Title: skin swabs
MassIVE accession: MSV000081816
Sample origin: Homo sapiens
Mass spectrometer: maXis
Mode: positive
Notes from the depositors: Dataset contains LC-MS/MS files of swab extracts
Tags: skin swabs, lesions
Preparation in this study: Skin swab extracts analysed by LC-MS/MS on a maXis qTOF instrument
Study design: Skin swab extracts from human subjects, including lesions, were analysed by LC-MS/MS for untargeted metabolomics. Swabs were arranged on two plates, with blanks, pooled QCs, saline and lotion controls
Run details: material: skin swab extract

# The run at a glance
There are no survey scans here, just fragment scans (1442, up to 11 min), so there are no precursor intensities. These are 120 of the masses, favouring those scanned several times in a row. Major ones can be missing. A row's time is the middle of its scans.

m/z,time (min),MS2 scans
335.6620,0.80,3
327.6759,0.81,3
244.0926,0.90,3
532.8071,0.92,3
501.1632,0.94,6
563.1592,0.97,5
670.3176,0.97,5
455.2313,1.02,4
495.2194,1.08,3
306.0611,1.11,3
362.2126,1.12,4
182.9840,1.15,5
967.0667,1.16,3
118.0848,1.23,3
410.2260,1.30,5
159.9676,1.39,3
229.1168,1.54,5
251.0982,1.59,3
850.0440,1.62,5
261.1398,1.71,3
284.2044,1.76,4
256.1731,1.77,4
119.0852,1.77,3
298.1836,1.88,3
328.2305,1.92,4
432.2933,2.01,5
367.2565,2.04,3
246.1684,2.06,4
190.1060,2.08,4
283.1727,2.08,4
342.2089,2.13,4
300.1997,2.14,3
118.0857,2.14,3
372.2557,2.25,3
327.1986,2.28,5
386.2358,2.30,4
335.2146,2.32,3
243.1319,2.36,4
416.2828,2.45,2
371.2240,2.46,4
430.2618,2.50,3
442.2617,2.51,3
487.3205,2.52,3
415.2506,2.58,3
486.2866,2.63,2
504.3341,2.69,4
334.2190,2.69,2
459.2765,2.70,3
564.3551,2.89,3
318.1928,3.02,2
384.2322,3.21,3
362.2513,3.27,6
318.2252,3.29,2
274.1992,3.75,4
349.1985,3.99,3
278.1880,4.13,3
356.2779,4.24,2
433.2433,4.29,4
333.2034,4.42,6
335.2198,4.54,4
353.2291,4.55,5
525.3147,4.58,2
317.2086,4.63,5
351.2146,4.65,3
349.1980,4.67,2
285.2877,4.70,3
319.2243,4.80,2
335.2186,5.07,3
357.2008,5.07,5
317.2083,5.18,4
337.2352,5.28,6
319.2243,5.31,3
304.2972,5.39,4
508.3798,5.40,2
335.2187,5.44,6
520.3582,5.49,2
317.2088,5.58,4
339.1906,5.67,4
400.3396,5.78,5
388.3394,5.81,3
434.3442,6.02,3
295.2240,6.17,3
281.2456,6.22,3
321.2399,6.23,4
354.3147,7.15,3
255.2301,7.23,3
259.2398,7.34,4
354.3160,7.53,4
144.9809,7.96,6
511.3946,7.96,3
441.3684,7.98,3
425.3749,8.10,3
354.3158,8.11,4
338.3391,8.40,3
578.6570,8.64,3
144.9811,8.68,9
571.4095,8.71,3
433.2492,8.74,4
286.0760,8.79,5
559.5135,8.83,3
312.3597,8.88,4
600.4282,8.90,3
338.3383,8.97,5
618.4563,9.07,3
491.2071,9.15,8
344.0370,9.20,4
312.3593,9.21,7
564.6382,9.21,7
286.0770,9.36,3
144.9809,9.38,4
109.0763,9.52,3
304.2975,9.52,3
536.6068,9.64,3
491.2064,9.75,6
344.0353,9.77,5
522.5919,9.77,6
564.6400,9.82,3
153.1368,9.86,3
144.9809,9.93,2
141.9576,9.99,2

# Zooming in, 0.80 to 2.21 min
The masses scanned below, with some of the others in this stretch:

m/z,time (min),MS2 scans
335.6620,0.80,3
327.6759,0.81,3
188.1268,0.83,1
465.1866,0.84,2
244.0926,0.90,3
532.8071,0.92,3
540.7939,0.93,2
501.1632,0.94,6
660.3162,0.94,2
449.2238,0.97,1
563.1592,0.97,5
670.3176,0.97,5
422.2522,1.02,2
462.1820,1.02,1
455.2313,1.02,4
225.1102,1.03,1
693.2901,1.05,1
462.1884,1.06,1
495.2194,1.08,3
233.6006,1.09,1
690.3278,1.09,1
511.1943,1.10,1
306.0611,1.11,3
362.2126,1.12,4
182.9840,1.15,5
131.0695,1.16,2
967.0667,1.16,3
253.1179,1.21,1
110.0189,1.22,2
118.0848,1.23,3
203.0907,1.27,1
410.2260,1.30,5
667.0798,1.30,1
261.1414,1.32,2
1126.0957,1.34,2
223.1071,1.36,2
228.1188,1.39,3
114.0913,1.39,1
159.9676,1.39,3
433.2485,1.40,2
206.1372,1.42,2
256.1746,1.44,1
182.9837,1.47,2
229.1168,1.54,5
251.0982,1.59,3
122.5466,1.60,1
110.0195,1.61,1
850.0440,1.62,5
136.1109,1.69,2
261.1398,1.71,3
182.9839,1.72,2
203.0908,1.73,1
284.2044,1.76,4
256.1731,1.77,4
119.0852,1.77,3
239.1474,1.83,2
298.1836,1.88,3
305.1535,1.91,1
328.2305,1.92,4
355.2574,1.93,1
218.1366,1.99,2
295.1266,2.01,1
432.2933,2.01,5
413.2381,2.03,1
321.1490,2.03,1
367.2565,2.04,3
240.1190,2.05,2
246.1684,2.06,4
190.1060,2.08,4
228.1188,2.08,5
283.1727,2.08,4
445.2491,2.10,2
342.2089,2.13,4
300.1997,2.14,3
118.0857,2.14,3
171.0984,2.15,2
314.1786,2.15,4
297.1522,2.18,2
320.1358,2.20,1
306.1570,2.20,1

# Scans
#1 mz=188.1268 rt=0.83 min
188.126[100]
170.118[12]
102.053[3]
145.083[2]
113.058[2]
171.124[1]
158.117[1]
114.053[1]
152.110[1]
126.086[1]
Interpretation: Composition C9H18NO3+; not identified further. Confidence 1.00.
Peaks: 188.126 C9H18NO3+ (precursor); 170.118 C9H16NO2+ (loss of H2O); 158.117 C8H16NO2+ (loss of CH2O); 114.053 C5H8NO2+ (loss of C4H10O); 113.058 C6H9O2+ (loss of C3H9NO); 102.053 C4H8NO2+ (loss of C5H10O)

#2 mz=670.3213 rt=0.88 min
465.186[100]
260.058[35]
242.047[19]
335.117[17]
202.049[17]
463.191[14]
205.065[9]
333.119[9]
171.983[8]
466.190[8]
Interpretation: Candidate ion formulas, none certain: C36H48NO11+ 0.12. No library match.

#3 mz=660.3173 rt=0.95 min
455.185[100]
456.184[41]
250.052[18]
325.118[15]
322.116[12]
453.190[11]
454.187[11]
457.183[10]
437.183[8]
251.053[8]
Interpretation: Candidate ion formulas, none certain: C38H46NO9+ 0.16. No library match.

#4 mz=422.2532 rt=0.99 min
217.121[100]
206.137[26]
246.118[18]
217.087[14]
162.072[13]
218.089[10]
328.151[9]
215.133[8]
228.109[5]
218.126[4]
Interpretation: Ion formula probably C23H36NO6+. Confidence 0.69.
Peaks: 217.121 C14H17O2+; 217.087 C13H13O3+; 206.137 C9H20NO4+

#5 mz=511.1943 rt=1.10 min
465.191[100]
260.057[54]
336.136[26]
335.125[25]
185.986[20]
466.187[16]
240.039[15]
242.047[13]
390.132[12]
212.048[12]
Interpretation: Neutral losses: CH2O2 to 465.191. Candidate ion formulas, none certain: C23H31N2O11+ 0.17. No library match.

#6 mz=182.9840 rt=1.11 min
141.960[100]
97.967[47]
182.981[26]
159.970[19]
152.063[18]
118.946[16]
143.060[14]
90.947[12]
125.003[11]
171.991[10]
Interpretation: Reads as inorganic or metal-containing ion. This scan alone may not settle the call. Confidence 0.78.

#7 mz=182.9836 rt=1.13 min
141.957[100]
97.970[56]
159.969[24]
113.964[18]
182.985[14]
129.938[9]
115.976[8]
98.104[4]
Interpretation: Reads as inorganic or metal-containing ion. Confidence 0.80.

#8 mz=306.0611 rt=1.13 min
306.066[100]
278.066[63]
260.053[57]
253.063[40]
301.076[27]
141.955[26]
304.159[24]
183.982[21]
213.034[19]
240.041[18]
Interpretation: Neutral losses: CO to 278.066, CH2O2 to 260.053. No formula scored well. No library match.

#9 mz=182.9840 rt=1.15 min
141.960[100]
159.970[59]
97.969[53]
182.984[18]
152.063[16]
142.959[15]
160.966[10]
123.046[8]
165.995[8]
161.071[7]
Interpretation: Reads as inorganic or metal-containing ion. Confidence 0.80.

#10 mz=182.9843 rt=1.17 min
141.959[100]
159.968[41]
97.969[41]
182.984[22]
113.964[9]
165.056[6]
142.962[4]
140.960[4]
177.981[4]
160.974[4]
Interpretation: Reads as inorganic or metal-containing ion. Confidence 0.80.

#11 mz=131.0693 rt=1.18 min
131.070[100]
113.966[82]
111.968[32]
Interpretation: Composition C6H11O3+; not identified further. This scan alone may not settle the call.

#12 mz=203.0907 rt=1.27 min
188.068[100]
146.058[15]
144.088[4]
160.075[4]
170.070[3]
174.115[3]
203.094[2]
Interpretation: Candidate ion formulas, none certain: C9H15O5+ 0.38. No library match.

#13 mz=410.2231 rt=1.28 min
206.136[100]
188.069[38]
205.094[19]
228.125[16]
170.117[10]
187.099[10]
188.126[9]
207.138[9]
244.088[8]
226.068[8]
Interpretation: Candidate ion formulas, none certain: C17H37N3O4PS+ 0.09. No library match.

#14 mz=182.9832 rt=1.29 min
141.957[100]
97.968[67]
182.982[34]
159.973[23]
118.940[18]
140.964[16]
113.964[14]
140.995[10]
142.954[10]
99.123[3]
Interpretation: Reads as inorganic or metal-containing ion. Confidence 0.80.

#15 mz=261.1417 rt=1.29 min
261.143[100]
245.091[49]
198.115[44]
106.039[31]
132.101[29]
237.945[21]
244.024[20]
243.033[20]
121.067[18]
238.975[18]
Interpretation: Ion formula probably C11H21N2O5+. This scan alone may not settle the call.

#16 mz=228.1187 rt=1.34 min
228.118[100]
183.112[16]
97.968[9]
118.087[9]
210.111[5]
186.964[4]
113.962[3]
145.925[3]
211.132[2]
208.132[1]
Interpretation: Composition C9H19NNaO4+; not identified further. Another ion of the same compound would help confirm this.

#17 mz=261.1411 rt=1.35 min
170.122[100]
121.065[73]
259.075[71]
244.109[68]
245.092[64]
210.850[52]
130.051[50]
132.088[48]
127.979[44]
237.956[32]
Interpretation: Ion formula probably C11H21N2O5+. This scan alone may not settle the call.

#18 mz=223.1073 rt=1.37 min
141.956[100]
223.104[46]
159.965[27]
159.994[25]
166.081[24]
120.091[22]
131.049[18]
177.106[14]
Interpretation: Composition C11H15N2O3+; not identified further. This scan alone may not settle the call. Much of the strong signal is not assigned to this ion.

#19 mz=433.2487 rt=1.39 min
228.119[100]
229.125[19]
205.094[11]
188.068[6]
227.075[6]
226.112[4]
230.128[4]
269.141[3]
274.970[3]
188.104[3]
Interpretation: Tentatively Dexpanthenol, CC(C)(CO)C(O)C(=O)NCCCO (C9H19NO4, [2M+Na]+). Another ion of the same compound would help confirm this. Confidence 0.59.
Peaks: 228.119 C9H19NNaO4+; 227.075 C7H15O8+

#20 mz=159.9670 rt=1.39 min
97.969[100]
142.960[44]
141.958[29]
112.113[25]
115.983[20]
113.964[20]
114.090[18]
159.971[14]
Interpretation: Reads as inorganic or metal-containing ion. Confidence 0.80.

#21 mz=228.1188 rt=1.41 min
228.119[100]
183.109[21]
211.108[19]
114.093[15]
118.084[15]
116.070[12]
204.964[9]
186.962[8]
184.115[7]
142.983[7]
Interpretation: Ion formula probably C9H19NNaO4+. Another ion of the same compound would help confirm this.

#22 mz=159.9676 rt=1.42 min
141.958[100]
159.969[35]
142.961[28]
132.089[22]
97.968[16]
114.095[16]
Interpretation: Reads as inorganic or metal-containing ion. Confidence 0.80.

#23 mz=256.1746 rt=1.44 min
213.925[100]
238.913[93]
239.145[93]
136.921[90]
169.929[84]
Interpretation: Ion formula probably C10H26NO6+. This scan alone may not settle the call. Much of the strong signal is not assigned to this ion.

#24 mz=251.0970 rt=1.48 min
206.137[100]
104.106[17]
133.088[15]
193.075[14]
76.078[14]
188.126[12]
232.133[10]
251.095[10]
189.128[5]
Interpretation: Ion formula probably C10H16N2NaO4+. Another ion of the same compound would help confirm this. Much of the strong signal is not assigned to this ion.

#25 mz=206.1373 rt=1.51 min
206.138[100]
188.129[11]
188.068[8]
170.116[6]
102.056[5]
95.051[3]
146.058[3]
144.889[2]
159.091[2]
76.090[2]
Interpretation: Ion formula probably C9H20NO4+. Confidence 0.63.
Peaks: 206.138 C9H20NO4+ (precursor); 188.129 C9H18NO3+ (loss of H2O); 170.116 C9H16NO2+ (loss of 2 H2O); 102.056 C4H8NO2+
Candidates for C9H19NO4 [M+H]+, with the chance of each: Dexpanthenol, CC(C)(CO)C(O)C(=O)NCCCO, p=0.43; none of these, p=0.57

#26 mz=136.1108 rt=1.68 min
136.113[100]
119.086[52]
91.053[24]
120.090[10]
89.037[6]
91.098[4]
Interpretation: Composition C9H14N+; not identified further. Confidence 1.00. Class: Benzene and substituted derivatives.
Peaks: 136.113 C9H14N+ (precursor); 119.086 C9H11+ (loss of NH3); 91.053 C7H7+ (loss of C2H7N)

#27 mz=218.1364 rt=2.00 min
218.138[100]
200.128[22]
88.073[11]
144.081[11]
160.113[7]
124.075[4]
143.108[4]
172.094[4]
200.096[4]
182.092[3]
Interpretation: Ion formula probably C10H20NO4+. This scan alone may not settle the call.

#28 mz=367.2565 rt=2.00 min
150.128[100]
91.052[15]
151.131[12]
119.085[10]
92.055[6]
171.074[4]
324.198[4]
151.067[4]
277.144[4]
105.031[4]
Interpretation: Candidate ion formulas, none certain: C20H35N2O4+ 0.11. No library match.

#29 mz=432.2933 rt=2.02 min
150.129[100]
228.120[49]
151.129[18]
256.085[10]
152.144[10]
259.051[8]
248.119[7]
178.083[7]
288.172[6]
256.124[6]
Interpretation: Low-mass fragments fit 152.144 C10H18N+, 150.129 C10H16N+. No formula scored well. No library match.

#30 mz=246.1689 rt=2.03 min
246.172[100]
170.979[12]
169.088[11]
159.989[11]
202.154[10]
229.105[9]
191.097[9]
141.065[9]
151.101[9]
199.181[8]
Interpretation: Ion formula probably C12H24NO4+. This scan alone may not settle the call.

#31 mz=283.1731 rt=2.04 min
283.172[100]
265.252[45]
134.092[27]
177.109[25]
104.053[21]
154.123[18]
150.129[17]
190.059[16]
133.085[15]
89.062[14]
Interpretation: Composition C12H27O7+; not identified further. This scan alone may not settle the call. Much of the strong signal is not assigned to this ion.

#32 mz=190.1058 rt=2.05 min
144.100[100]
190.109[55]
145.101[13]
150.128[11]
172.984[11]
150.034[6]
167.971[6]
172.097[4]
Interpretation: Composition C8H16NO4+; not identified further. Confidence 0.96. Class: Carboxylic acids and derivatives. This scan alone may not settle the call.
Peaks: 190.109 C8H16NO4+ (precursor); 172.097 C8H14NO3+ (loss of H2O); 144.100 C7H14NO2+ (loss of CH2O2)

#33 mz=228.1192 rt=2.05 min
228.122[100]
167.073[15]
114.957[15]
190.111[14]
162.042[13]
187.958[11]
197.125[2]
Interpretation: Ion formula probably C9H19NNaO4+. Another ion of the same compound would help confirm this.

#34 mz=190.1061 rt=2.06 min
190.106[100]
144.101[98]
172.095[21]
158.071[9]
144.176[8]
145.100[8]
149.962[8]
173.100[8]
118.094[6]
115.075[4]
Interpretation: Composition C8H16NO4+; not identified further. Confidence 0.96. Class: Carboxylic acids and derivatives. This scan alone may not settle the call.
Peaks: 190.106 C8H16NO4+ (precursor); 172.095 C8H14NO3+ (loss of H2O); 144.101 C7H14NO2+ (loss of CH2O2); 115.075 C6H11O2+ (loss of C2H5NO2)

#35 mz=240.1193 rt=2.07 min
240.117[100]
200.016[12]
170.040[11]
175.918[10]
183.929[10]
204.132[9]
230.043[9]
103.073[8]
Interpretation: Ion formula probably C10H19NNaO4+. Another ion of the same compound would help confirm this.

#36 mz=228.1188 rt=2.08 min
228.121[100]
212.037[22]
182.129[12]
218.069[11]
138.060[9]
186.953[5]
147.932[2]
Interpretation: Composition C9H19NNaO4+; not identified further. Another ion of the same compound would help confirm this.

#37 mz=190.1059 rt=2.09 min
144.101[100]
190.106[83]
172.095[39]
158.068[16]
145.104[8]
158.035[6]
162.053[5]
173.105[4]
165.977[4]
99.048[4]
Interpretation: Composition C8H16NO4+; not identified further. Confidence 0.96. Class: Carboxylic acids and derivatives. This scan alone may not settle the call.
Peaks: 190.106 C8H16NO4+ (precursor); 172.095 C8H14NO3+ (loss of H2O); 144.101 C7H14NO2+ (loss of CH2O2)

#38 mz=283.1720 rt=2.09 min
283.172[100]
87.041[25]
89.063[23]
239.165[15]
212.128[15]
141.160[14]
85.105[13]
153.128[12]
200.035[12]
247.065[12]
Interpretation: Ion formula probably C12H27O7+. This scan alone may not settle the call. Much of the strong signal is not assigned to this ion.

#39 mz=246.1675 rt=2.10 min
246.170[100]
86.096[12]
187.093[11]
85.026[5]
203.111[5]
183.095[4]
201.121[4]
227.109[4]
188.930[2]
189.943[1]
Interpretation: Ion formula probably C12H24NO4+. This scan alone may not settle the call.

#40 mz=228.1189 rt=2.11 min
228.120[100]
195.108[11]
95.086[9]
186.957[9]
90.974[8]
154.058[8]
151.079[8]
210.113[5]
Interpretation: Ion formula probably C9H19NNaO4+. Another ion of the same compound would help confirm this.

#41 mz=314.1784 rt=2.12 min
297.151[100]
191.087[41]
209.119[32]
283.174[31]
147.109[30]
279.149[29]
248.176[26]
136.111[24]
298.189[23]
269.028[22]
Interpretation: Ion formula probably C19H24NO3+. This scan alone may not settle the call.

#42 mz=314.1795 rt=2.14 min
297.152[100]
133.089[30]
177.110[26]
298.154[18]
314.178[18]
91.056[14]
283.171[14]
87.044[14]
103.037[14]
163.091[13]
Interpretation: Composition C12H28NO8+; not identified further. This scan alone may not settle the call.

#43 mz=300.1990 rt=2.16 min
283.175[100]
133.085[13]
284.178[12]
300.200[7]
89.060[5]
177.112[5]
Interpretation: [M+NH4]+ of C12H26O7: Hexaethylene glycol, OCCOCCOCCOCCOCCOCCO. Confidence 0.96. Class: Organooxygen compounds.
Peaks: 300.200 C12H30NO7+ (precursor); 283.175 C12H27O7+ (loss of NH3); 133.085 C6H13O3+ (piece *CCOCCOCCO); 89.060 C4H9O2+ (piece *CCOCCO)
Candidates for C12H26O7 [M+NH4]+, with the chance of each: Hexaethylene glycol, OCCOCCOCCOCCOCCOCCO, p=0.96; none of these, p=0.04

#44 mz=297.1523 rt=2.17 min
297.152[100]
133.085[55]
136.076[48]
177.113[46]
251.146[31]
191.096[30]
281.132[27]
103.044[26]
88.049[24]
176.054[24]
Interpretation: Neutral losses: CH2O2 to 251.146. No formula scored well. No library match.

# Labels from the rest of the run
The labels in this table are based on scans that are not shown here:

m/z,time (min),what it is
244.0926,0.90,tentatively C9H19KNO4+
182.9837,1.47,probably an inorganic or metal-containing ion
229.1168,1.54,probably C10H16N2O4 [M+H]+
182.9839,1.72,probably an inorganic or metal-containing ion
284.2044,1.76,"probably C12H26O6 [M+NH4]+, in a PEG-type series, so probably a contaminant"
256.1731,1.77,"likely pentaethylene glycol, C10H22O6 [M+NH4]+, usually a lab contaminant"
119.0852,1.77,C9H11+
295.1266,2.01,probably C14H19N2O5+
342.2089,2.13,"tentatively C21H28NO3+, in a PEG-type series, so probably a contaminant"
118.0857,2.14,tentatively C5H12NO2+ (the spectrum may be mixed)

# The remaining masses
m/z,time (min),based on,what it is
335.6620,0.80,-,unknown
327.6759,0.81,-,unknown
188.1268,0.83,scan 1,C9H18NO3+
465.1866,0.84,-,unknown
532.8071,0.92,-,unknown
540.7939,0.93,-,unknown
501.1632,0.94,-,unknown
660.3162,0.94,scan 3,unknown
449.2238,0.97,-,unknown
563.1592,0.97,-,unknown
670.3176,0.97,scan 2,unknown
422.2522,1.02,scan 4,tentatively C23H36NO6+
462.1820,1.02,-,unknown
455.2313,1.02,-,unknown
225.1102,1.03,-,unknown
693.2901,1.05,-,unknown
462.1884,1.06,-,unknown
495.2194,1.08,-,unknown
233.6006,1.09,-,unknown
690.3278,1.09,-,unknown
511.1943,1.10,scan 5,unknown
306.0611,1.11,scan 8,unknown
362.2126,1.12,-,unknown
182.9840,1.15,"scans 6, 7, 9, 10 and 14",probably an inorganic or metal-containing ion
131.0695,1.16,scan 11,probably C6H11O3+
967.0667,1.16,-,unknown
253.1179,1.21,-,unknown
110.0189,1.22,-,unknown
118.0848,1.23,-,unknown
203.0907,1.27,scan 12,unknown
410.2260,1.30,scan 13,unknown
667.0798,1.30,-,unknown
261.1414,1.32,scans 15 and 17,tentatively C11H21N2O5+
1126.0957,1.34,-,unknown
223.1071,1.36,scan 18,probably C11H15N2O3+ (the spectrum may be mixed)
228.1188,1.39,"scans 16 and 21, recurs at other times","probably C9H19NNaO4+ (perhaps background, or a peak's tail)"
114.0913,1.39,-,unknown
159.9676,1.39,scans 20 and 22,probably an inorganic or metal-containing ion
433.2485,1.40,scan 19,"tentatively Dexpanthenol, C9H19NO4 [2M+Na]+"
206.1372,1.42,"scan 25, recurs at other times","tentatively C9H20NO4+ (perhaps background, or a peak's tail)"
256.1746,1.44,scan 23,tentatively C10H26NO6+ (the spectrum may be mixed)
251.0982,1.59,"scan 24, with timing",probably [M+Na]+ of the molecule that gives 229.1168 (C10H16N2O4)
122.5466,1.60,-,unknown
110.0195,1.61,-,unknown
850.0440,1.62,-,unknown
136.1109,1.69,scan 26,C9H14N+
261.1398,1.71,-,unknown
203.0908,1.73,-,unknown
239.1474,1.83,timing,"probably [M+H]+ of the molecule that gives 256.1731 (likely pentaethylene glycol), usually a lab contaminant"
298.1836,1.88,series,"probably a PEG-type polymer or detergent, one of a series with steps of C2H4O"
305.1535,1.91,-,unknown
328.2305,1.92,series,"probably a PEG-type polymer or detergent, one of a series with steps of C2H4O"
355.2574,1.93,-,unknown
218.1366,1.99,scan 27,tentatively C10H20NO4+
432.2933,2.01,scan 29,unknown
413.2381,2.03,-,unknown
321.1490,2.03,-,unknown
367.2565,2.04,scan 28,unknown
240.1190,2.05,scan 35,tentatively C10H19NNaO4+
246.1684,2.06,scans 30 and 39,tentatively C12H24NO4+
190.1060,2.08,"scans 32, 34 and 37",probably C8H16NO4+
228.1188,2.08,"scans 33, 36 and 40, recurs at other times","tentatively C9H19NNaO4+ (perhaps background, or a peak's tail)"
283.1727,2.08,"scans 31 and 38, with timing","probably [M+H]+ of the molecule that gives 300.1997 (Hexaethylene glycol), usually a lab contaminant"
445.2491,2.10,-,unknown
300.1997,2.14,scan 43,"Hexaethylene glycol, C12H26O7 [M+NH4]+, usually a lab contaminant"
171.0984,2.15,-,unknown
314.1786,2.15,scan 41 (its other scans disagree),tentatively C19H24NO3+
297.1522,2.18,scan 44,unknown
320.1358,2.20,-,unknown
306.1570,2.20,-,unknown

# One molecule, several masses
- At 1.54 min, 2 masses probably come from one molecule, C10H16N2O4: 229.1168 [M+H]+ and 251.0982 [M+Na]+.
- At 1.77 min, 2 masses probably come from one molecule, likely pentaethylene glycol (C10H22O6), usually a lab contaminant: 256.1731 [M+NH4]+ and 239.1474 [M+H]+.
- At 2.14 min, 2 masses probably come from one molecule, Hexaethylene glycol (C12H26O7), usually a lab contaminant: 300.1997 [M+NH4]+ and 283.1727 [M+H]+.